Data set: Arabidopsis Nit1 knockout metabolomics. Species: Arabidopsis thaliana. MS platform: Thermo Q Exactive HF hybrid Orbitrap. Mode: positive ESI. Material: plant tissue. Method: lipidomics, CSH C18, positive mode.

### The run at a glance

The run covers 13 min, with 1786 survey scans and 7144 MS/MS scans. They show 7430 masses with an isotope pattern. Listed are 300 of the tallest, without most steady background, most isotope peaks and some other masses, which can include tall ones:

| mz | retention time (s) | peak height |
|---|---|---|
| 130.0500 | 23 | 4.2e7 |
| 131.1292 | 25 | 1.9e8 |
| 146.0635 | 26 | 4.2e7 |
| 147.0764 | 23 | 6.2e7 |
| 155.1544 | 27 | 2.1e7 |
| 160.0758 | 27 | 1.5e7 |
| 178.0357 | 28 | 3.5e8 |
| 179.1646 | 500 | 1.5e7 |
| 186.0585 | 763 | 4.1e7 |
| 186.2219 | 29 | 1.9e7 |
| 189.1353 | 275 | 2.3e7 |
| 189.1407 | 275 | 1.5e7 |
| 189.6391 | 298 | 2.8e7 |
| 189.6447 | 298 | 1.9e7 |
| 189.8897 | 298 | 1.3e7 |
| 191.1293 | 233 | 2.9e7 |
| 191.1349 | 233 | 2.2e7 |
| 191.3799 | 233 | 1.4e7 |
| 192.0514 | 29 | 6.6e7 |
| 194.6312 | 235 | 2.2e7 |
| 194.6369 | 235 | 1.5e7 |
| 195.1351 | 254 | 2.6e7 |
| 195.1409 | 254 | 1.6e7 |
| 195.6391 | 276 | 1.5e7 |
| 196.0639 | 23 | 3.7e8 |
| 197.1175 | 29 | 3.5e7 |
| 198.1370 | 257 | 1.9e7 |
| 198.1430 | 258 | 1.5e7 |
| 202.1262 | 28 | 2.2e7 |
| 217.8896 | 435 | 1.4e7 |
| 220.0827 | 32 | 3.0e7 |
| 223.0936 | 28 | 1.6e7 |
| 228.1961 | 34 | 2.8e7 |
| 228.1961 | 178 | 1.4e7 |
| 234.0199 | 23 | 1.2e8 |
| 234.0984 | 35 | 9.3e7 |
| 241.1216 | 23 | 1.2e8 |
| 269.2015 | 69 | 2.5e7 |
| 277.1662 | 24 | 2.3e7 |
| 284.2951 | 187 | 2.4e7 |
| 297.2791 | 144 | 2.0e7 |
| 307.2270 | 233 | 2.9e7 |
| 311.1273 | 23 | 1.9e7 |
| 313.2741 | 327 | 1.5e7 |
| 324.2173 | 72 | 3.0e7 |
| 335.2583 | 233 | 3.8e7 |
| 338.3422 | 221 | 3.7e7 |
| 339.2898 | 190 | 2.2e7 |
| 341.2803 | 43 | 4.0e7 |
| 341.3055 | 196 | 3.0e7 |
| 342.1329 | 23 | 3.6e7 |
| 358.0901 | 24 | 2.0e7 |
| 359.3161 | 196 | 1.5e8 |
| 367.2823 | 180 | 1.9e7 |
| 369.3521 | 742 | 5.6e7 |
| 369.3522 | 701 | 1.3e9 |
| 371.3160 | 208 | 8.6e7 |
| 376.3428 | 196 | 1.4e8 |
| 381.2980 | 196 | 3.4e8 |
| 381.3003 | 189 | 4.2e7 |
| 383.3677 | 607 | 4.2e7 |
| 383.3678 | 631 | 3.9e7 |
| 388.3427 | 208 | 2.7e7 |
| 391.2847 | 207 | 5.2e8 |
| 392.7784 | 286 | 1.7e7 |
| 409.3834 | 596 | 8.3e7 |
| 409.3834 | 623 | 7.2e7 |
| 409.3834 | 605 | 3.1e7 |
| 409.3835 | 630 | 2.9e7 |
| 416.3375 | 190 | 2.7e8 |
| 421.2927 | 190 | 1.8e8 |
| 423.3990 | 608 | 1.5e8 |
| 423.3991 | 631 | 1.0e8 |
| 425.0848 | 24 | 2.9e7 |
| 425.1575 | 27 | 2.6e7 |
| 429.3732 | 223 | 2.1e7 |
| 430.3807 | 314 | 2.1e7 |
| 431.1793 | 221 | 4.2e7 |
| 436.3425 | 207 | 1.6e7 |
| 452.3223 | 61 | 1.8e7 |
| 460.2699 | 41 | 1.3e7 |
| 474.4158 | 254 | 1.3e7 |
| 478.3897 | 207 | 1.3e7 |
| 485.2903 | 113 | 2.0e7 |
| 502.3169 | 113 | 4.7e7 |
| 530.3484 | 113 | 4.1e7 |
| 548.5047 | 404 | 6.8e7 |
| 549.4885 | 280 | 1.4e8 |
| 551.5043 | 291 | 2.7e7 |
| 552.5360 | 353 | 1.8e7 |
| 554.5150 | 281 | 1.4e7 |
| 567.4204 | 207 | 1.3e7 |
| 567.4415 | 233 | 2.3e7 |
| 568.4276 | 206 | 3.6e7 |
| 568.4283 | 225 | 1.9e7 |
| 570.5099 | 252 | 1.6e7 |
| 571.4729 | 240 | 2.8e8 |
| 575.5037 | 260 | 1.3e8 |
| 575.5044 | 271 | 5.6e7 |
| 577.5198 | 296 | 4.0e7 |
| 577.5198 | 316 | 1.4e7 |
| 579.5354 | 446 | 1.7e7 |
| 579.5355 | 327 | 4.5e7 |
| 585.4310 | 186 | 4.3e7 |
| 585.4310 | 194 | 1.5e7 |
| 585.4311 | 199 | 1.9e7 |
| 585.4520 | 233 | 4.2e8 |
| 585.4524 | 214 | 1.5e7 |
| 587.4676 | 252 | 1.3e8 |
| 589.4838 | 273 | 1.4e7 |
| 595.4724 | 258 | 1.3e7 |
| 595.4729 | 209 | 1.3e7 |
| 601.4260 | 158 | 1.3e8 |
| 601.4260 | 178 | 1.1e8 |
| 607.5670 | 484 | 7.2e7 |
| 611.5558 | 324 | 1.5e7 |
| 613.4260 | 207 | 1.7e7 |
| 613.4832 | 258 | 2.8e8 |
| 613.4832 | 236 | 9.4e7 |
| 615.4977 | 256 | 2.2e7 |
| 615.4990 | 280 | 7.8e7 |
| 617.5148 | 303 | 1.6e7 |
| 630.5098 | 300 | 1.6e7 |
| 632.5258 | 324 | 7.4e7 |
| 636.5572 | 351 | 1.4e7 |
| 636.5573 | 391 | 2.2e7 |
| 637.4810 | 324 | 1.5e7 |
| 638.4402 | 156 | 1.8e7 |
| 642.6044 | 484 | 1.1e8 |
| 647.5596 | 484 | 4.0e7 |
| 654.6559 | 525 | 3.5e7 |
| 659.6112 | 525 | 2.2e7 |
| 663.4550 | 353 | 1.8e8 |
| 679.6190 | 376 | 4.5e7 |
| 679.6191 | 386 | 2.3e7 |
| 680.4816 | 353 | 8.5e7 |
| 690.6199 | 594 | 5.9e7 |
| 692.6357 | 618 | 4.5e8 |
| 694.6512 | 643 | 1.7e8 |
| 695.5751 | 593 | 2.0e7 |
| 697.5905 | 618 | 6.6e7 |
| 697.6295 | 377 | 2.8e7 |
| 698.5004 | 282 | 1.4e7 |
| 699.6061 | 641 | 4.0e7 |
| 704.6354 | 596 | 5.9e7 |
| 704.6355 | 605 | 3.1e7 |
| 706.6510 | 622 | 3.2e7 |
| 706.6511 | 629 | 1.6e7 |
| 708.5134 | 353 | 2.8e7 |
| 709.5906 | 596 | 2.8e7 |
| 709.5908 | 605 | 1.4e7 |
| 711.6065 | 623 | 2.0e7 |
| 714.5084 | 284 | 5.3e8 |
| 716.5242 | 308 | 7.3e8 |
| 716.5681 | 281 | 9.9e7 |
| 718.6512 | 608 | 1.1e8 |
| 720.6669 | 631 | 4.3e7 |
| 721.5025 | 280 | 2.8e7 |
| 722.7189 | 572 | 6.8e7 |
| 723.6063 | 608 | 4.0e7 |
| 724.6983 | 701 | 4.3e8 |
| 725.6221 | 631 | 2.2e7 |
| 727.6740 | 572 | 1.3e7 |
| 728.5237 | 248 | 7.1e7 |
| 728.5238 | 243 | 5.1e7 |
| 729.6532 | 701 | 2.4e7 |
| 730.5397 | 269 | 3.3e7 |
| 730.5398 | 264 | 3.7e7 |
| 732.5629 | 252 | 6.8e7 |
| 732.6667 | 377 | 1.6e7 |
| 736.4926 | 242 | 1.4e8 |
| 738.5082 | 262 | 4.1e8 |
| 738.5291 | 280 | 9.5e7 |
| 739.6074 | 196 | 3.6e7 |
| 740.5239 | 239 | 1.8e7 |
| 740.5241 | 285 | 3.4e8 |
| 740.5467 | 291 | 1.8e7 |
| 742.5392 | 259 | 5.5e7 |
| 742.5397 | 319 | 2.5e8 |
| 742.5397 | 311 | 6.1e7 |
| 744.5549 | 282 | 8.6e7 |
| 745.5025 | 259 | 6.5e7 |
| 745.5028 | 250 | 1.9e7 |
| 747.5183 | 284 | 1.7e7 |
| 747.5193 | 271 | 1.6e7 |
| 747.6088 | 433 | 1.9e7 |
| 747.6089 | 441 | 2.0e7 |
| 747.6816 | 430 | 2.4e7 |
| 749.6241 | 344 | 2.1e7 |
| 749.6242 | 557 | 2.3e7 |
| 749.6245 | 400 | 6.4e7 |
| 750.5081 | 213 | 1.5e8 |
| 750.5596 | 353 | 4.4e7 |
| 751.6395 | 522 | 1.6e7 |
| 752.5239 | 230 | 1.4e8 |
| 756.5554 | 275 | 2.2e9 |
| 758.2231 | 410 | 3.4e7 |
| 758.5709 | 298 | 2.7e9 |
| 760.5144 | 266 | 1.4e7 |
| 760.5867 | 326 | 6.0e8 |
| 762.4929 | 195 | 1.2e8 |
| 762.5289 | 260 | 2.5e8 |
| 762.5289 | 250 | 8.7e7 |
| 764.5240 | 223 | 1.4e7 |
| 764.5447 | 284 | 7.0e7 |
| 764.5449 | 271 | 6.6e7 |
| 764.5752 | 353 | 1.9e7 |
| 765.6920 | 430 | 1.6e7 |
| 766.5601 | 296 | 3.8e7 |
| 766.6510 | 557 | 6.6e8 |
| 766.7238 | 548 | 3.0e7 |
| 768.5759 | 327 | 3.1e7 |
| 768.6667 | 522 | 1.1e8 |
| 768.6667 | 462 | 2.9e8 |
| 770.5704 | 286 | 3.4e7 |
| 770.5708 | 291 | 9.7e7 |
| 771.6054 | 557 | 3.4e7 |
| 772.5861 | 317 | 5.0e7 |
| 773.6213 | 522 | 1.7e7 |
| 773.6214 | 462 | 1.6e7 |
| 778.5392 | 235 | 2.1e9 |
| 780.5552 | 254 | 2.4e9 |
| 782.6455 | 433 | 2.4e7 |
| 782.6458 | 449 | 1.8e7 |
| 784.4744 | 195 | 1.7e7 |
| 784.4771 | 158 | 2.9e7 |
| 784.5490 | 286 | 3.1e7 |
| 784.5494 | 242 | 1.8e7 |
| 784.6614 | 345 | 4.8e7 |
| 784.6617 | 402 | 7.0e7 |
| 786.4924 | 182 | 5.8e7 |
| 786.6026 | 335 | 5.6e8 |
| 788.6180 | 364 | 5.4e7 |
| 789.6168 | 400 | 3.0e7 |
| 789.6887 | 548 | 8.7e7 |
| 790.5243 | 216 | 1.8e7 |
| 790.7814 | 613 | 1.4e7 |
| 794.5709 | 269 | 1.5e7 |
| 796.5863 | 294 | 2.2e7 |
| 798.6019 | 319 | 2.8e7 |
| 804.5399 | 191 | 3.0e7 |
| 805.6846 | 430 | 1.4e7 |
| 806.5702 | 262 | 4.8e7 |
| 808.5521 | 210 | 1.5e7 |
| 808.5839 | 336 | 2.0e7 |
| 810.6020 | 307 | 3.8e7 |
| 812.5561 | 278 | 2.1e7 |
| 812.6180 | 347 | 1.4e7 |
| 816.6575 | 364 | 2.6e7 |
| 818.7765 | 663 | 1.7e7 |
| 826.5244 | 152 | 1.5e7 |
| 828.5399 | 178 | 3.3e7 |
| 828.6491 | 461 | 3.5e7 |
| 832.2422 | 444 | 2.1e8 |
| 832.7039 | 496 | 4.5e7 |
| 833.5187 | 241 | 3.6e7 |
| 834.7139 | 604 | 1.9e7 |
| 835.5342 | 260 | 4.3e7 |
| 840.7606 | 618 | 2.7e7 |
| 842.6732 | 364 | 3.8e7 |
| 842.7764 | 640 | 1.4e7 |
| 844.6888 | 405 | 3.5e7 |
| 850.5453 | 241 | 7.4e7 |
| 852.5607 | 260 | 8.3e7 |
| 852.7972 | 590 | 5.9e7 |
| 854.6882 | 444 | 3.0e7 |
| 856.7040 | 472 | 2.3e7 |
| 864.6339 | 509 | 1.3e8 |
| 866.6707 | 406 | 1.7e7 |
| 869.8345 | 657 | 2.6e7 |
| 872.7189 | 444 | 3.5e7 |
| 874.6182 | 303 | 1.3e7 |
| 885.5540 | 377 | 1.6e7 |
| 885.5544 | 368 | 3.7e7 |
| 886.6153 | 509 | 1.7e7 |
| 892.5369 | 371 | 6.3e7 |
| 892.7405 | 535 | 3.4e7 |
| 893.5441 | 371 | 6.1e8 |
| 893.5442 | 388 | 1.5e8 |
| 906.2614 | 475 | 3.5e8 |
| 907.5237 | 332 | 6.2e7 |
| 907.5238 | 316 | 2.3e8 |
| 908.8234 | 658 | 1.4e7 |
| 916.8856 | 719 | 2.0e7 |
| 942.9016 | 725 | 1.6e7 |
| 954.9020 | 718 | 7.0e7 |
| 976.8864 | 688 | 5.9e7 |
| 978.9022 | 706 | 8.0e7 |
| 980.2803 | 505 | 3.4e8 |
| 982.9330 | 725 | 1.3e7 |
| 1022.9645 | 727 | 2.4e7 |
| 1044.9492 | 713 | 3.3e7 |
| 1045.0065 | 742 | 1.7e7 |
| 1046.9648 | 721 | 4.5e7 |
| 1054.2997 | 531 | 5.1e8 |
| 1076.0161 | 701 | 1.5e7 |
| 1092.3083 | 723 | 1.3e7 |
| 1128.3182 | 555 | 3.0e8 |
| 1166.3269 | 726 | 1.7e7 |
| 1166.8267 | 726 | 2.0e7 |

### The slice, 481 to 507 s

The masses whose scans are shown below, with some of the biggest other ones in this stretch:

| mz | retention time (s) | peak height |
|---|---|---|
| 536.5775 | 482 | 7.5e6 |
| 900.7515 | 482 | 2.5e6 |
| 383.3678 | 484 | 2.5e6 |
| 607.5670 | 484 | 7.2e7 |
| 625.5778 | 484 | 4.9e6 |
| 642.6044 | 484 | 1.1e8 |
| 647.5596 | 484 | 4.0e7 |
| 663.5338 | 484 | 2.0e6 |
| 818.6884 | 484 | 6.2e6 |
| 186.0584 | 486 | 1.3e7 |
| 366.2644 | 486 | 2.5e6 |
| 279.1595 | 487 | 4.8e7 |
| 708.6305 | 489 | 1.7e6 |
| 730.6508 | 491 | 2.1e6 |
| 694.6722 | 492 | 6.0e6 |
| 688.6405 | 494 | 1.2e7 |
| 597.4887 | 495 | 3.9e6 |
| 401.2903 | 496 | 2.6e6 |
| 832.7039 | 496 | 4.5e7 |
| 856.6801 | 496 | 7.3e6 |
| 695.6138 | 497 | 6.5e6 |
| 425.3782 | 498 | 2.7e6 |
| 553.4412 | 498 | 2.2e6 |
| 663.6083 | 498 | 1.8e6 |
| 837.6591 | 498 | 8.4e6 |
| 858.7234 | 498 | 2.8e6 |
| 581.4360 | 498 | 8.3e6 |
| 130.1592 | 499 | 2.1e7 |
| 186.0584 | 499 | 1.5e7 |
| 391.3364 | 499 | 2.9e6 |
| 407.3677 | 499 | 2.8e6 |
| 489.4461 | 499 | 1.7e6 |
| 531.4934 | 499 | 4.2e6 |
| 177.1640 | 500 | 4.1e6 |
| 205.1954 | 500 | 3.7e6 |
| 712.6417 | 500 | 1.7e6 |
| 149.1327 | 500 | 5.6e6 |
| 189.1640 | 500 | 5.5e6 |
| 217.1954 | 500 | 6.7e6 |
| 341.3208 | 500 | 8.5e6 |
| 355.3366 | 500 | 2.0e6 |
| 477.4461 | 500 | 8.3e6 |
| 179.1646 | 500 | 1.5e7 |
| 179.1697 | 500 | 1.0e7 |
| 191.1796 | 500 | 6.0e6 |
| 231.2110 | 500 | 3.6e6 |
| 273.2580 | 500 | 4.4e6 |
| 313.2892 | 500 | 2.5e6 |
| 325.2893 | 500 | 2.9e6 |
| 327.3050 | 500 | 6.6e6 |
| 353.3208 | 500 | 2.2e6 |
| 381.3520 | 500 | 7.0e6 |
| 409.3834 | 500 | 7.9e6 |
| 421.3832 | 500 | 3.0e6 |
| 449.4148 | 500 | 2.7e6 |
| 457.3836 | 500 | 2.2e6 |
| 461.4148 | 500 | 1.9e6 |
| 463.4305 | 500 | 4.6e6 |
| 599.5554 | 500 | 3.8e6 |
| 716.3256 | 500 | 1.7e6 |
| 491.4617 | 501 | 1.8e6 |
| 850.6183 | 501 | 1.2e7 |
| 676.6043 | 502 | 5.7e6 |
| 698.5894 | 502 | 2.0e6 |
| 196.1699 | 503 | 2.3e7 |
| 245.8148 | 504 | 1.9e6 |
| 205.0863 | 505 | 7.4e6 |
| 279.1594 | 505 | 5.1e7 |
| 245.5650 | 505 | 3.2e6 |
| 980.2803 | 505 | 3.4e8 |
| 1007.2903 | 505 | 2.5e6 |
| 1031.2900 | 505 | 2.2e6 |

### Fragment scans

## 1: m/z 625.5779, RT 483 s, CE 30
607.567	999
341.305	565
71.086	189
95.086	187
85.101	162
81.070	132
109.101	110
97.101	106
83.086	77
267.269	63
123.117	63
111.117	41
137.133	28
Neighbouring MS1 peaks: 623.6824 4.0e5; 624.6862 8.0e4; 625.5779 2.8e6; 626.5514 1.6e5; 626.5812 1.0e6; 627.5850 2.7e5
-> Tentative: DG 18:0_18:0 (C39H76O5, [M+H]+).
Annotated peaks: 71.086 C5H11+ | 81.070 C6H9+ | 83.086 C6H11+ | 85.101 C6H13+ | 95.086 C7H11+ | 97.101 C7H13+ | 109.101 C8H13+ | 111.117 C8H15+ | 123.117 C9H15+ | 137.133 C10H17+ | 267.269 C18H35O+ | 607.567 C39H75O4+ (loss of H2O)

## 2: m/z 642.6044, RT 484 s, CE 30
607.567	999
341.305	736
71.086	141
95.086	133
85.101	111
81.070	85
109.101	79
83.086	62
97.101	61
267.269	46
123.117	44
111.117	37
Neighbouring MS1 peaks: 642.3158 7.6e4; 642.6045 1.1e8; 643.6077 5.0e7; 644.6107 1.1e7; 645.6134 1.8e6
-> Elutes with scan 1, and together they fit one molecule, C39H76O5, as [M+H]+ there and [M+NH4]+ here. Lipid: DG 18:0_18:0 (C39H76O5, [M+NH4]+).
Annotated peaks: 71.086 C5H11+ | 81.070 C6H9+ | 83.086 C6H11+ | 85.101 C6H13+ | 95.086 C7H11+ | 97.101 C7H13+ | 109.101 C8H13+ | 123.117 C9H15+ | 267.269 C18H35O+ | 341.305 C21H41O3+ | 607.567 C39H75O4+ (loss of H2O + NH3)

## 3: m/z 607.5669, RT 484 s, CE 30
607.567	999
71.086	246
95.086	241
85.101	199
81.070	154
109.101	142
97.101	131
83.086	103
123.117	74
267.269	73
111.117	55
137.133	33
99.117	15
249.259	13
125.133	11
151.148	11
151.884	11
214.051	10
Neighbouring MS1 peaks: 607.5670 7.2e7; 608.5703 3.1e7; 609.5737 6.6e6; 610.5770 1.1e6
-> Elutes with scan 2, and the two masses fit one molecule, C39H76O5, as [M+NH4]+ there and [M+H-H2O]+ here. The ion is then C39H75O4+.
Annotated peaks: 71.086 C5H11+ | 81.070 C6H9+ | 83.086 C6H11+ | 85.101 C6H13+ | 95.086 C7H11+ | 97.101 C7H13+ | 99.117 C7H15+ | 109.101 C8H13+ | 111.117 C8H15+ | 123.117 C9H15+ | 125.133 C9H17+ | 137.133 C10H17+ | 151.148 C11H19+ | 249.259 C18H33+ | 267.269 C18H35O+ | 607.567 C39H75O4+ (precursor)

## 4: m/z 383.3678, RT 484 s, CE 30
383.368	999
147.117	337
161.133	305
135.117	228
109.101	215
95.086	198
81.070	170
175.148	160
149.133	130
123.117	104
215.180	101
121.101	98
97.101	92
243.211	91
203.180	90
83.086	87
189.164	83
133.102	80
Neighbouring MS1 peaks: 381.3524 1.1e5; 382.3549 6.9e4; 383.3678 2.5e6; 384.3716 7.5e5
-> Ion formula C28H47+; adduct and structure open. (p = 1.00). Likely class: Steroids and steroid derivatives.
Annotated peaks: 81.070 C6H9+ | 83.086 C6H11+ | 95.086 C7H11+ | 97.101 C7H13+ | 109.101 C8H13+ | 123.117 C9H15+ | 133.102 C10H13+ | 135.117 C10H15+ | 147.117 C11H15+ | 149.133 C11H17+ | 161.133 C12H17+ | 175.148 C13H19+ | 189.164 C14H21+ | 203.180 C15H23+ | 215.180 C16H23+ | 243.211 C18H27+ | 383.368 C28H47+ (precursor)

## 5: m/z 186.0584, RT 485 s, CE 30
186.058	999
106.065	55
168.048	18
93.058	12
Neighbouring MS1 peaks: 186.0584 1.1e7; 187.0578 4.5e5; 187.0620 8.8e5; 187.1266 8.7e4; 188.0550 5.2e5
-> Best ion formula, uncertain: C8H12NO2S+. The call may need more than this one scan. (p = 0.82).
Annotated peaks: 93.058 C6H7N+• | 106.065 C7H8N+ (loss of CH4O2S) | 168.048 C8H10NOS+ (loss of H2O) | 186.058 C8H12NO2S+ (precursor)

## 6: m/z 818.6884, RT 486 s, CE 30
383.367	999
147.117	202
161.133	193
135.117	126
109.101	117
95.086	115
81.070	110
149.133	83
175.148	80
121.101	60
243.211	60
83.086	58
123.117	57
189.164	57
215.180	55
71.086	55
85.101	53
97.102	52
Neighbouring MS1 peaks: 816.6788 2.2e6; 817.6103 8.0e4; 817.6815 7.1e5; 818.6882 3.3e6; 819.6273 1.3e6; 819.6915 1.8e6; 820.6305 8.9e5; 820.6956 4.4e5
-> Formula C50H88O7, ion [M+NH4]+. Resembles Glucopyranoside, (3beta,24R)-ergost-5-en-3-yl, 6-hexadecanoate (CCCCCCCCCCCCCCCC(=O)OCC1OC(OC2CCC3(C)C(=CCC4C3CCC3(C)C(C(C)CCC(C)C(C)C)CCC43)C2)C(O)C(O)C1O) but not peak for peak; possibly an isomer. Chain, branch and double-bond positions are not determined.
Annotated peaks: 109.101 C8H13+ | 123.117 C9H15+ | 135.117 C10H15+ | 147.117 C11H15+ | 149.133 C11H17+ | 161.133 C12H17+ | 175.148 C13H19+ | 189.164 C14H21+ | 215.180 C16H23+ | 243.211 C18H27+ | 383.367 C28H47+

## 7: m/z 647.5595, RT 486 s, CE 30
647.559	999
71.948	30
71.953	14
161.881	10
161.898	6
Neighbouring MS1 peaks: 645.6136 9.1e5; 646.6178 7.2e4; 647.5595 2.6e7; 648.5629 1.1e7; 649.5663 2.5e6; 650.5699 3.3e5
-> Appears at about the same time as scan 2, and together they fit one molecule, C39H76O5, as [M+NH4]+ there and [M+Na]+ here. The ion is then C39H76NaO5+.

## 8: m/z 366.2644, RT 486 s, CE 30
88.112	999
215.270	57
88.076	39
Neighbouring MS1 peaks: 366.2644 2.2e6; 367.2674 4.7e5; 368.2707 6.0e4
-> Best ion formula, uncertain: C21H36NO4+. (p = 0.85).
Annotated peaks: 88.112 C5H14N+
Chance of each structure for C21H35NO4 [M+H]+: 7% CCCCCCCCCCCCNC(Cc1ccc(O)c(O)c1)C(=O)O | 93% none of these

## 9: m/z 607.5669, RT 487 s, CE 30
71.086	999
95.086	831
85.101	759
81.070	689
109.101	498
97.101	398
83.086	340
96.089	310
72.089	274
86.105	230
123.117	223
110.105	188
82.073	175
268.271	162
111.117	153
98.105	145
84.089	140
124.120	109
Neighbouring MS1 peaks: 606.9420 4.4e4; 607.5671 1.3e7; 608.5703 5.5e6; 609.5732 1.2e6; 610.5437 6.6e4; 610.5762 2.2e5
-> Comes out with scan 2, and together they fit one molecule, C39H76O5, as [M+NH4]+ there and [M+H-H2O]+ here. That would make the ion C39H75O4+.
Annotated peaks: 71.086 C5H11+ | 81.070 C6H9+ | 83.086 C6H11+ | 85.101 C6H13+ | 95.086 C7H11+ | 97.101 C7H13+ | 109.101 C8H13+ | 111.117 C8H15+ | 123.117 C9H15+

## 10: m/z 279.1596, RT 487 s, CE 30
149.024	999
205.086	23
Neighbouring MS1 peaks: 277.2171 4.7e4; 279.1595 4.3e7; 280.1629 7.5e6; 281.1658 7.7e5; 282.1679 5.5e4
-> [M+H]+ of C16H22O4; a weak lead is Dibutyl phthalate, CCCCOC(=O)c1ccccc1C(=O)OCCCC or something close to it. (p = 0.64). Likely class: Benzene and substituted derivatives.
Annotated peaks: 149.024 C8H5O3+
Chance of each structure for C16H22O4 [M+H]+: 48% Dibutyl phthalate, CCCCOC(=O)c1ccccc1C(=O)OCCCC | 7% Diisobutyl phthalate, CC(C)COC(=O)c1ccccc1C(=O)OCC(C)C | 6% Octyl hydrogen phthalate, CCCCCCCCOC(=O)c1ccccc1C(=O)O | 39% none of these

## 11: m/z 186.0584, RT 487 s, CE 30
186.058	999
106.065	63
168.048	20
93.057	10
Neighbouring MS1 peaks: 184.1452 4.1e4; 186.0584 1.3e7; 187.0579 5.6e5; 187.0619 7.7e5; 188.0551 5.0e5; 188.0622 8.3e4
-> Best ion formula, uncertain: C8H12NO2S+. The call may need more than this one scan. (p = 0.82).
Annotated peaks: 93.057 C6H7N+• | 106.065 C7H8N+ (loss of CH4O2S) | 168.048 C8H10NOS+ (loss of H2O) | 186.058 C8H12NO2S+ (precursor)

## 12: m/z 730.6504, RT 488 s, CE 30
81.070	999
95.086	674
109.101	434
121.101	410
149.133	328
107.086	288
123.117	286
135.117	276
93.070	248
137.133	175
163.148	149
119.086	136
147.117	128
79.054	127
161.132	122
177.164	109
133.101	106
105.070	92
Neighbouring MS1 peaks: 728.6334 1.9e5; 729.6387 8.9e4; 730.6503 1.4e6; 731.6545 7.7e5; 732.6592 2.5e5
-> Likely formula C50H80O2 ([M+NH4]+, ion C50H84NO2+). (p = 0.92).
Annotated peaks: 79.054 C6H7+ | 81.070 C6H9+ | 93.070 C7H9+ | 95.086 C7H11+ | 105.070 C8H9+ | 107.086 C8H11+ | 109.101 C8H13+ | 119.086 C9H11+ | 123.117 C9H15+ | 133.101 C10H13+ | 135.117 C10H15+ | 137.133 C10H17+ | 147.117 C11H15+ | 149.133 C11H17+ | 161.132 C12H17+ | 163.148 C12H19+ | 177.164 C13H21+

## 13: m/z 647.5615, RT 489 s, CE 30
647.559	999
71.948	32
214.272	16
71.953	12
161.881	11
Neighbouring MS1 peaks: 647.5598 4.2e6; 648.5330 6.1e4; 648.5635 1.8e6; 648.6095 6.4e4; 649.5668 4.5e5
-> Elutes with scan 2, and the two masses fit one molecule, C39H76O5, as [M+NH4]+ there and [M+Na]+ here. The ion is then C39H76NaO5+.

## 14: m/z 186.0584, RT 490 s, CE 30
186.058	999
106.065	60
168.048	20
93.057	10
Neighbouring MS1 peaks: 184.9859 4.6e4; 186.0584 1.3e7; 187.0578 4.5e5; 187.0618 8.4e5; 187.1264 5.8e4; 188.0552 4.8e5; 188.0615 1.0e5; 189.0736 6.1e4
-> Best ion formula, uncertain: C8H12NO2S+. The call may need more than this one scan. (p = 0.81).
Annotated peaks: 93.057 C6H7N+• | 106.065 C7H8N+ (loss of CH4O2S) | 168.048 C8H10NOS+ (loss of H2O) | 186.058 C8H12NO2S+ (precursor)

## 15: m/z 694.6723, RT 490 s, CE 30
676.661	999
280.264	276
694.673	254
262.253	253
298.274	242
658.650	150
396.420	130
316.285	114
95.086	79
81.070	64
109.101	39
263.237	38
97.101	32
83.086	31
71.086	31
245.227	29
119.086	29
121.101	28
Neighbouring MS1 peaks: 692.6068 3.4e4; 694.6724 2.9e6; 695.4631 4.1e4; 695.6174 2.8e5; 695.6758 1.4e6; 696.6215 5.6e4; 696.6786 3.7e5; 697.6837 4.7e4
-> Probably Cer 44:1;O3, C44H87NO4, as [M+H]+. (p = 0.71).
Annotated peaks: 81.070 C6H9+ | 95.086 C7H11+ | 262.253 C18H32N+ | 280.264 C18H34NO+ | 298.274 C18H36NO2+ | 316.285 C18H38NO3+ | 396.420 C26H54NO+ | 658.650 C44H84NO2+ (loss of 2 H2O) | 676.661 C44H86NO3+ (loss of H2O) | 694.673 C44H88NO4+ (precursor)

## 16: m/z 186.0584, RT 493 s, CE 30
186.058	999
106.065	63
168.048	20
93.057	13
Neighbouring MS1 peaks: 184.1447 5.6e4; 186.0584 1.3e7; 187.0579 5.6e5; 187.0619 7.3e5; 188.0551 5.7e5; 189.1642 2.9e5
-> Best ion formula, uncertain: C8H12NO2S+. The call may need more than this one scan. (p = 0.72).
Annotated peaks: 93.057 C6H7N+• | 106.065 C7H8N+ (loss of CH4O2S) | 168.048 C8H10NOS+ (loss of H2O) | 186.058 C8H12NO2S+ (precursor)

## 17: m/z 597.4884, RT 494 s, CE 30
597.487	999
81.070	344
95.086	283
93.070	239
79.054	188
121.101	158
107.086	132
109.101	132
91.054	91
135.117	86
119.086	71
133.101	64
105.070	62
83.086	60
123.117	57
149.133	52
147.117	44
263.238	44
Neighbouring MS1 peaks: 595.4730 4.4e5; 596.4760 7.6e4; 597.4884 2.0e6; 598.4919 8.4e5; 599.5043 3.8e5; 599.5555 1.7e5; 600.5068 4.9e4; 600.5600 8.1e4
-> Best ion formula, uncertain: C39H65O4+.
Annotated peaks: 79.054 C6H7+ | 81.070 C6H9+ | 83.086 C6H11+ | 91.054 C7H7+ | 93.070 C7H9+ | 95.086 C7H11+ | 105.070 C8H9+ | 107.086 C8H11+ | 109.101 C8H13+ | 119.086 C9H11+ | 123.117 C9H15+ | 133.101 C10H13+ | 135.117 C10H15+ | 147.117 C11H15+ | 149.133 C11H17+ | 263.238 C18H31O+ | 597.487 C39H65O4+ (precursor)

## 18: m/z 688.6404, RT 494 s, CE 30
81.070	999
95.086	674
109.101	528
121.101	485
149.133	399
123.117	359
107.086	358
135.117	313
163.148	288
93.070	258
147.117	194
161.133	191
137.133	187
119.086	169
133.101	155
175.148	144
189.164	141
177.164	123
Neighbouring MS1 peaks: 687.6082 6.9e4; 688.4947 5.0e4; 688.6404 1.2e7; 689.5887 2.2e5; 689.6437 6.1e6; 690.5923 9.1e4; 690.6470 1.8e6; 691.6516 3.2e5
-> Formula C48H78O ([M+NH4]+), rings plus double bonds: 10. No structure assigned.
Annotated peaks: 81.070 C6H9+ | 93.070 C7H9+ | 95.086 C7H11+ | 107.086 C8H11+ | 109.101 C8H13+ | 119.086 C9H11+ | 123.117 C9H15+ | 133.101 C10H13+ | 135.117 C10H15+ | 137.133 C10H17+ | 147.117 C11H15+ | 149.133 C11H17+ | 161.133 C12H17+ | 163.148 C12H19+ | 175.148 C13H19+ | 177.164 C13H21+ | 189.164 C14H21+

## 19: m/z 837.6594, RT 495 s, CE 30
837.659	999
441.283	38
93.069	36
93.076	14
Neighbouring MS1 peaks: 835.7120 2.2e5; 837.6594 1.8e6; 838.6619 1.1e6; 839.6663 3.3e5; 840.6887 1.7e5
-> [M+Na]+ of C51H90O7; probably Sitoindoside I, CCCCCCCCCCCCCCCC(=O)OCC1OC(OC2CCC3(C)C(=CCC4C3CCC3(C)C(C(C)CCC(CC)C(C)C)CCC43)C2)C(O)C(O)C1O or a near isomer.

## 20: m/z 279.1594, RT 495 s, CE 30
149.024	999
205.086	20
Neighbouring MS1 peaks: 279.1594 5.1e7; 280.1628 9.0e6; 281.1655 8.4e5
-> [M+H]+ of C16H22O4; a weak lead is Dibutyl phthalate, CCCCOC(=O)c1ccccc1C(=O)OCCCC or something close to it. (p = 0.61).
Annotated peaks: 149.024 C8H5O3+
Chance of each structure for C16H22O4 [M+H]+: 47% Dibutyl phthalate, CCCCOC(=O)c1ccccc1C(=O)OCCCC | 6% Diisobutyl phthalate, CC(C)COC(=O)c1ccccc1C(=O)OCC(C)C | 5% Octyl hydrogen phthalate, CCCCCCCCOC(=O)c1ccccc1C(=O)O | 42% none of these

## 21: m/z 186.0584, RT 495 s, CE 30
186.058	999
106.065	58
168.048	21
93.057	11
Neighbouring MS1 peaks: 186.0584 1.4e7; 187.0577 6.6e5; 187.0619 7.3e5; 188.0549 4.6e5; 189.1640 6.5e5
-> Best ion formula, uncertain: C8H12NO2S+. The call may need more than this one scan. (p = 0.73).
Annotated peaks: 93.057 C6H7N+• | 106.065 C7H8N+ (loss of CH4O2S) | 168.048 C8H10NOS+ (loss of H2O) | 186.058 C8H12NO2S+ (precursor)

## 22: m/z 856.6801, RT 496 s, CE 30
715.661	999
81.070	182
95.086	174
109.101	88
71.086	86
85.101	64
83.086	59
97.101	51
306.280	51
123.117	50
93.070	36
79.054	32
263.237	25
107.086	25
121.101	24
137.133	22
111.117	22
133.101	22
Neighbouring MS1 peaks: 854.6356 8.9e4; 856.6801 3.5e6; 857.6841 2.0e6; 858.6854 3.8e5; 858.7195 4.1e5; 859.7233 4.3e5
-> Fragments are those of a phosphatidylethanolamine. Mass fits PE 44:2, C49H94NO8P, as [M+H]+.
Annotated peaks: 71.086 C5H11+ | 81.070 C6H9+ | 83.086 C6H11+ | 85.101 C6H13+ | 95.086 C7H11+ | 97.101 C7H13+ | 109.101 C8H13+ | 123.117 C9H15+ | 306.280 C20H36NO+ | 715.661 C47H87O4+

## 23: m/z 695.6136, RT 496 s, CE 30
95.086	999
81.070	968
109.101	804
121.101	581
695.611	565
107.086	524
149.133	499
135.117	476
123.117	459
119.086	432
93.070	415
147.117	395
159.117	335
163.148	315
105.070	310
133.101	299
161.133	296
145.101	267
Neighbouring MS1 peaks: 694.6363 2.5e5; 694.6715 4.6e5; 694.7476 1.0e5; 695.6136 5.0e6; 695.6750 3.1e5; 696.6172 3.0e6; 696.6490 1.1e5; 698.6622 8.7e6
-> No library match. Ranked ion formulas (unconfirmed): C50H79O+, score 0.86. Top candidate: [M+H]+ of C50H78O. If C50H79O+: fragment formulas: 163.148 C12H19+, 161.133 C12H17+, 159.117 C12H15+, 149.133 C11H17+, 147.117 C11H15+, 145.101 C11H13+, 135.117 C10H15+, 133.101 C10H13+, 123.117 C9H15+, 119.086 C9H11+, 109.101 C8H13+, 107.086 C8H11+, 105.070 C8H9+, 95.086 C7H11+, 93.070 C7H9+, 81.070 C6H9+.

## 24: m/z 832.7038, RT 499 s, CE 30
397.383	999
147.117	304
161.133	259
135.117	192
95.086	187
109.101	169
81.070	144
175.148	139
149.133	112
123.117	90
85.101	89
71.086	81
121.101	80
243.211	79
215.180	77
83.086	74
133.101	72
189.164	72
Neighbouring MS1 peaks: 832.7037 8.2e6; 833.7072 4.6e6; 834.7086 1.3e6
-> Comes out with scan 19, and together they fit one molecule, C51H90O7, as [M+Na]+ there and [M+NH4]+ here. Formula C51H90O7, ion [M+NH4]+. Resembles Sitoindoside I (C(CC)(CCC(C)C1CCC2C3CC=C4CC(OC5OC(COC(=O)CCCCCCCCCCCCCCC)C(O)C(O)C5O)CCC4(C)C3CCC12C)C(C)C) but not peak for peak; possibly an isomer. Chain, branch and double-bond positions are not determined.
Annotated peaks: 81.070 C6H9+ | 85.101 C6H13+ | 95.086 C7H11+ | 109.101 C8H13+ | 135.117 C10H15+ | 147.117 C11H15+ | 149.133 C11H17+ | 161.133 C12H17+ | 175.148 C13H19+ | 189.164 C14H21+ | 215.180 C16H23+ | 243.211 C18H27+ | 397.383 C29H49+

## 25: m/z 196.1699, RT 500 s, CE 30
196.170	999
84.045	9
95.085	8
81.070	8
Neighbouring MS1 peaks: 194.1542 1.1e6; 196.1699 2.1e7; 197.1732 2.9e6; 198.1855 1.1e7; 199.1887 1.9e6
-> Ion formula C12H22NO+; adduct and structure open. (p = 1.00).
Annotated peaks: 81.070 C6H9+ | 84.045 C4H6NO+ | 95.085 C7H11+ | 196.170 C12H22NO+ (precursor)

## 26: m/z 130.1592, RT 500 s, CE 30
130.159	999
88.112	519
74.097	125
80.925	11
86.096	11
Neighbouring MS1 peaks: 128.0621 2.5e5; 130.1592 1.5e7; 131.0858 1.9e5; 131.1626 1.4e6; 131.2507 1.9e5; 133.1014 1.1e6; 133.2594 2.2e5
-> Ion formula C8H20N+; adduct and structure open. (p = 1.00).
Annotated peaks: 74.097 C4H12N+ (loss of C4H8) | 88.112 C5H14N+ (loss of C3H6) | 130.159 C8H20N+ (precursor)

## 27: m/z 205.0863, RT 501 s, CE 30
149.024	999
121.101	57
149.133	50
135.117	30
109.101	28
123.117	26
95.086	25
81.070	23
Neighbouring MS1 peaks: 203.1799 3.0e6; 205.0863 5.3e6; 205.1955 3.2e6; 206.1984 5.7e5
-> Ion formula C12H13O3+; adduct and structure open. (p = 1.00). Likely class: Benzene and substituted derivatives.
Annotated peaks: 149.024 C8H5O3+ (loss of C4H8)

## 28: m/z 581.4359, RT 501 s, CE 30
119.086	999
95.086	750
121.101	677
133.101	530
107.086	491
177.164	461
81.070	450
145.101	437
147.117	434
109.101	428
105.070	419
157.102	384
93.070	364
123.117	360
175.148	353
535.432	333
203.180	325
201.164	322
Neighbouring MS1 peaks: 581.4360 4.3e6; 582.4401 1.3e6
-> Likely formula C41H56O2 ([M+H]+, ion C41H57O2+). (p = 0.72).
Annotated peaks: 81.070 C6H9+ | 93.070 C7H9+ | 95.086 C7H11+ | 105.070 C8H9+ | 107.086 C8H11+ | 109.101 C8H13+ | 119.086 C9H11+ | 123.117 C9H15+ | 133.101 C10H13+ | 145.101 C11H13+ | 147.117 C11H15+ | 157.102 C12H13+ | 175.148 C13H19+ | 177.164 C13H21+ | 201.164 C15H21+ | 203.180 C15H23+ | 535.432 C40H55+ (loss of CH2O2)

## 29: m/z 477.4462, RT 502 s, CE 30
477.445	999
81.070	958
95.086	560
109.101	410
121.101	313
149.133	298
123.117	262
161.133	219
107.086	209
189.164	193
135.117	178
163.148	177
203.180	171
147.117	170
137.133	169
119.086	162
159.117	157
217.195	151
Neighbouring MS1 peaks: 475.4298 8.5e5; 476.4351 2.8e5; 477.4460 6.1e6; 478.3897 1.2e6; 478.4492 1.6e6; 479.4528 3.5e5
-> Level 4: C35H57+.
Annotated peaks: 81.070 C6H9+ | 95.086 C7H11+ | 107.086 C8H11+ | 109.101 C8H13+ | 119.086 C9H11+ | 123.117 C9H15+ | 135.117 C10H15+ | 137.133 C10H17+ | 147.117 C11H15+ | 149.133 C11H17+ | 159.117 C12H15+ | 161.133 C12H17+ | 163.148 C12H19+ | 189.164 C14H21+ | 203.180 C15H23+ | 217.195 C16H25+ | 477.445 C35H57+ (precursor)

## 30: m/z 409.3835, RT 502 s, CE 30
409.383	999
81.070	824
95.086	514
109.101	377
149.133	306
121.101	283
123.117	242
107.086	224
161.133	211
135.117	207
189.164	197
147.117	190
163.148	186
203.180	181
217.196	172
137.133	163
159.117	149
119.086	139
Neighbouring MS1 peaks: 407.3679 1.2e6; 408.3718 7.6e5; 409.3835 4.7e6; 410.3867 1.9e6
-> Ion formula C30H49+; adduct and structure open. (p = 1.00).
Annotated peaks: 81.070 C6H9+ | 95.086 C7H11+ | 107.086 C8H11+ | 109.101 C8H13+ | 119.086 C9H11+ | 123.117 C9H15+ | 135.117 C10H15+ | 137.133 C10H17+ | 147.117 C11H15+ | 149.133 C11H17+ | 159.117 C12H15+ | 161.133 C12H17+ | 163.148 C12H19+ | 189.164 C14H21+ | 203.180 C15H23+ | 217.196 C16H25+ | 409.383 C30H49+ (precursor)

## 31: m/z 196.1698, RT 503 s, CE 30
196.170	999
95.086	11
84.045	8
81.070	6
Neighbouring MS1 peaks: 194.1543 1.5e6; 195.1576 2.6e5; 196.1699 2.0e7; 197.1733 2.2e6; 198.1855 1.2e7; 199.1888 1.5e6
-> Ion formula C12H22NO+; adduct and structure open. (p = 1.00).
Annotated peaks: 81.070 C6H9+ | 84.045 C4H6NO+ | 95.086 C7H11+ | 196.170 C12H22NO+ (precursor)

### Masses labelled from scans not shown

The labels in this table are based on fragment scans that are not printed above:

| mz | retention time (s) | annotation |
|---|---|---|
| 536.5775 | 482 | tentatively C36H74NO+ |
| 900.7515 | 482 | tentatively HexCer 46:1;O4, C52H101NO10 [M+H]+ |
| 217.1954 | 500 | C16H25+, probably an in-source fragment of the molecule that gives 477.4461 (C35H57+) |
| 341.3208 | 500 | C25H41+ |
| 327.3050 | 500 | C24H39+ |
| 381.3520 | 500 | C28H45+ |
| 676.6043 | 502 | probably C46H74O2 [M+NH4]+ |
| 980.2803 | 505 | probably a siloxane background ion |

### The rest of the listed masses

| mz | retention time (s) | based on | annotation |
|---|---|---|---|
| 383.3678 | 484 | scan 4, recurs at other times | C28H47+ (perhaps background, or a peak's tail) |
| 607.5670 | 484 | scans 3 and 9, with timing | probably [M+H-H2O]+ of the molecule that gives 642.6044 (DG 18:0_18:0) |
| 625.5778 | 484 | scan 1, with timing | probably [M+H]+ of the molecule that gives 642.6044 (DG 18:0_18:0) |
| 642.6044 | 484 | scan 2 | DG 18:0_18:0, C39H76O5 [M+NH4]+ |
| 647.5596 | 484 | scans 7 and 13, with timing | probably [M+Na]+ of the molecule that gives 642.6044 (DG 18:0_18:0) |
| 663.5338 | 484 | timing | probably [M+K]+ of the molecule that gives 642.6044 (DG 18:0_18:0) |
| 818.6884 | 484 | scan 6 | tentatively Glucopyranoside, (3beta,24R)-ergost-5-en-3-yl, 6-hexadecanoate or an isomer, C50H88O7 [M+NH4]+ |
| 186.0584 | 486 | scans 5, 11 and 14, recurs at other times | tentatively C8H12NO2S+ (perhaps background, or a peak's tail) |
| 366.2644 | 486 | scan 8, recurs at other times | tentatively C21H36NO4+ (perhaps background, or a peak's tail) |
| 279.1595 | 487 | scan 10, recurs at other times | tentatively Dibutyl phthalate or an isomer, C16H22O4 [M+H]+, usually a lab contaminant (perhaps background, or a peak's tail) |
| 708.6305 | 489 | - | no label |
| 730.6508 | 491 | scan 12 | probably C50H80O2 [M+NH4]+ |
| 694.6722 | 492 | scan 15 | likely Cer 44:1;O3, C44H87NO4 [M+H]+ |
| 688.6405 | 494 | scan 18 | probably C48H78O [M+NH4]+ |
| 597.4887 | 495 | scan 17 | tentatively C39H65O4+ |
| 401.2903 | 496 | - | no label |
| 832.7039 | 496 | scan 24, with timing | probably [M+NH4]+ of the molecule that gives 837.6591 (likely Sitoindoside I or an isomer) |
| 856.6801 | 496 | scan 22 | PE 44:2, C49H94NO8P [M+H]+ |
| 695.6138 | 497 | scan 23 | no label |
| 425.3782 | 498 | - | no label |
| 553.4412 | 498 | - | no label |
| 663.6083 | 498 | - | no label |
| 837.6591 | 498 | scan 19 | likely Sitoindoside I or an isomer, C51H90O7 [M+Na]+ |
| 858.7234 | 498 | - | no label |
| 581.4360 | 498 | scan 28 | probably C41H56O2 [M+H]+ |
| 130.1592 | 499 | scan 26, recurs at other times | C8H20N+ (perhaps background, or a peak's tail) |
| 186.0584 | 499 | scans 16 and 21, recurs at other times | tentatively C8H12NO2S+ (perhaps background, or a peak's tail) |
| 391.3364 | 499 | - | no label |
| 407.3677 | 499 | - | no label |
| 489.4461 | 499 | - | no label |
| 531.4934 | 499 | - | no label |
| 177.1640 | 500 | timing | probably an in-source fragment of the molecule that gives 581.4360 (C41H56O2) |
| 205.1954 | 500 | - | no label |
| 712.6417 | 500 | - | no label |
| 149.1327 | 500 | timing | probably an in-source fragment of the molecule that gives 477.4461 (C35H57+) |
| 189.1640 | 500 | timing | probably an in-source fragment of the molecule that gives 477.4461 (C35H57+) |
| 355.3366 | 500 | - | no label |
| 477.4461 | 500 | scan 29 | C35H57+ |
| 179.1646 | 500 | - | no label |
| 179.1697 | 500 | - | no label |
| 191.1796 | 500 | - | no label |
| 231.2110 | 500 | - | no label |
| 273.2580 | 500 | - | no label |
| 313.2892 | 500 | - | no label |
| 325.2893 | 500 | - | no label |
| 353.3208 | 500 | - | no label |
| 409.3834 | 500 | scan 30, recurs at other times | C30H49+ (perhaps background, or a peak's tail) |
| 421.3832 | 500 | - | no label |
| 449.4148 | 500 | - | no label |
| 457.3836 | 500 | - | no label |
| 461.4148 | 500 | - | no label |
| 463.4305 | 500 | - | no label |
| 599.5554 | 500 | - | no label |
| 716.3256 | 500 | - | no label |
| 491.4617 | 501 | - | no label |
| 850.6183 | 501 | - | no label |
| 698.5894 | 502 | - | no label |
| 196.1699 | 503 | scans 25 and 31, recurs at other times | C12H22NO+ (perhaps background, or a peak's tail) |
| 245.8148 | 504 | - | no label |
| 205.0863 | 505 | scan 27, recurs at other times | C12H13O3+ (perhaps background, or a peak's tail) |
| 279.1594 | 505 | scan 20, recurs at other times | tentatively Dibutyl phthalate or an isomer, C16H22O4 [M+H]+, usually a lab contaminant (perhaps background, or a peak's tail) |
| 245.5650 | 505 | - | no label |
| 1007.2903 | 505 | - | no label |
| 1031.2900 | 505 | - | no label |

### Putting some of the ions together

- At 484 s, 5 masses probably come from one molecule, DG 18:0_18:0 (C39H76O5): 642.6044 [M+NH4]+, 625.5778 [M+H]+, 647.5596 [M+Na]+, 663.5338 [M+K]+ and 607.5670 [M+H-H2O]+.
- At 498 s, 2 masses probably come from one molecule, likely Sitoindoside I or an isomer (C51H90O7): 837.6591 [M+Na]+ and 832.7039 [M+NH4]+.
- At 498 s, 2 masses probably come from one molecule, C41H56O2: 581.4360 [M+H]+ and 177.1640 fragment.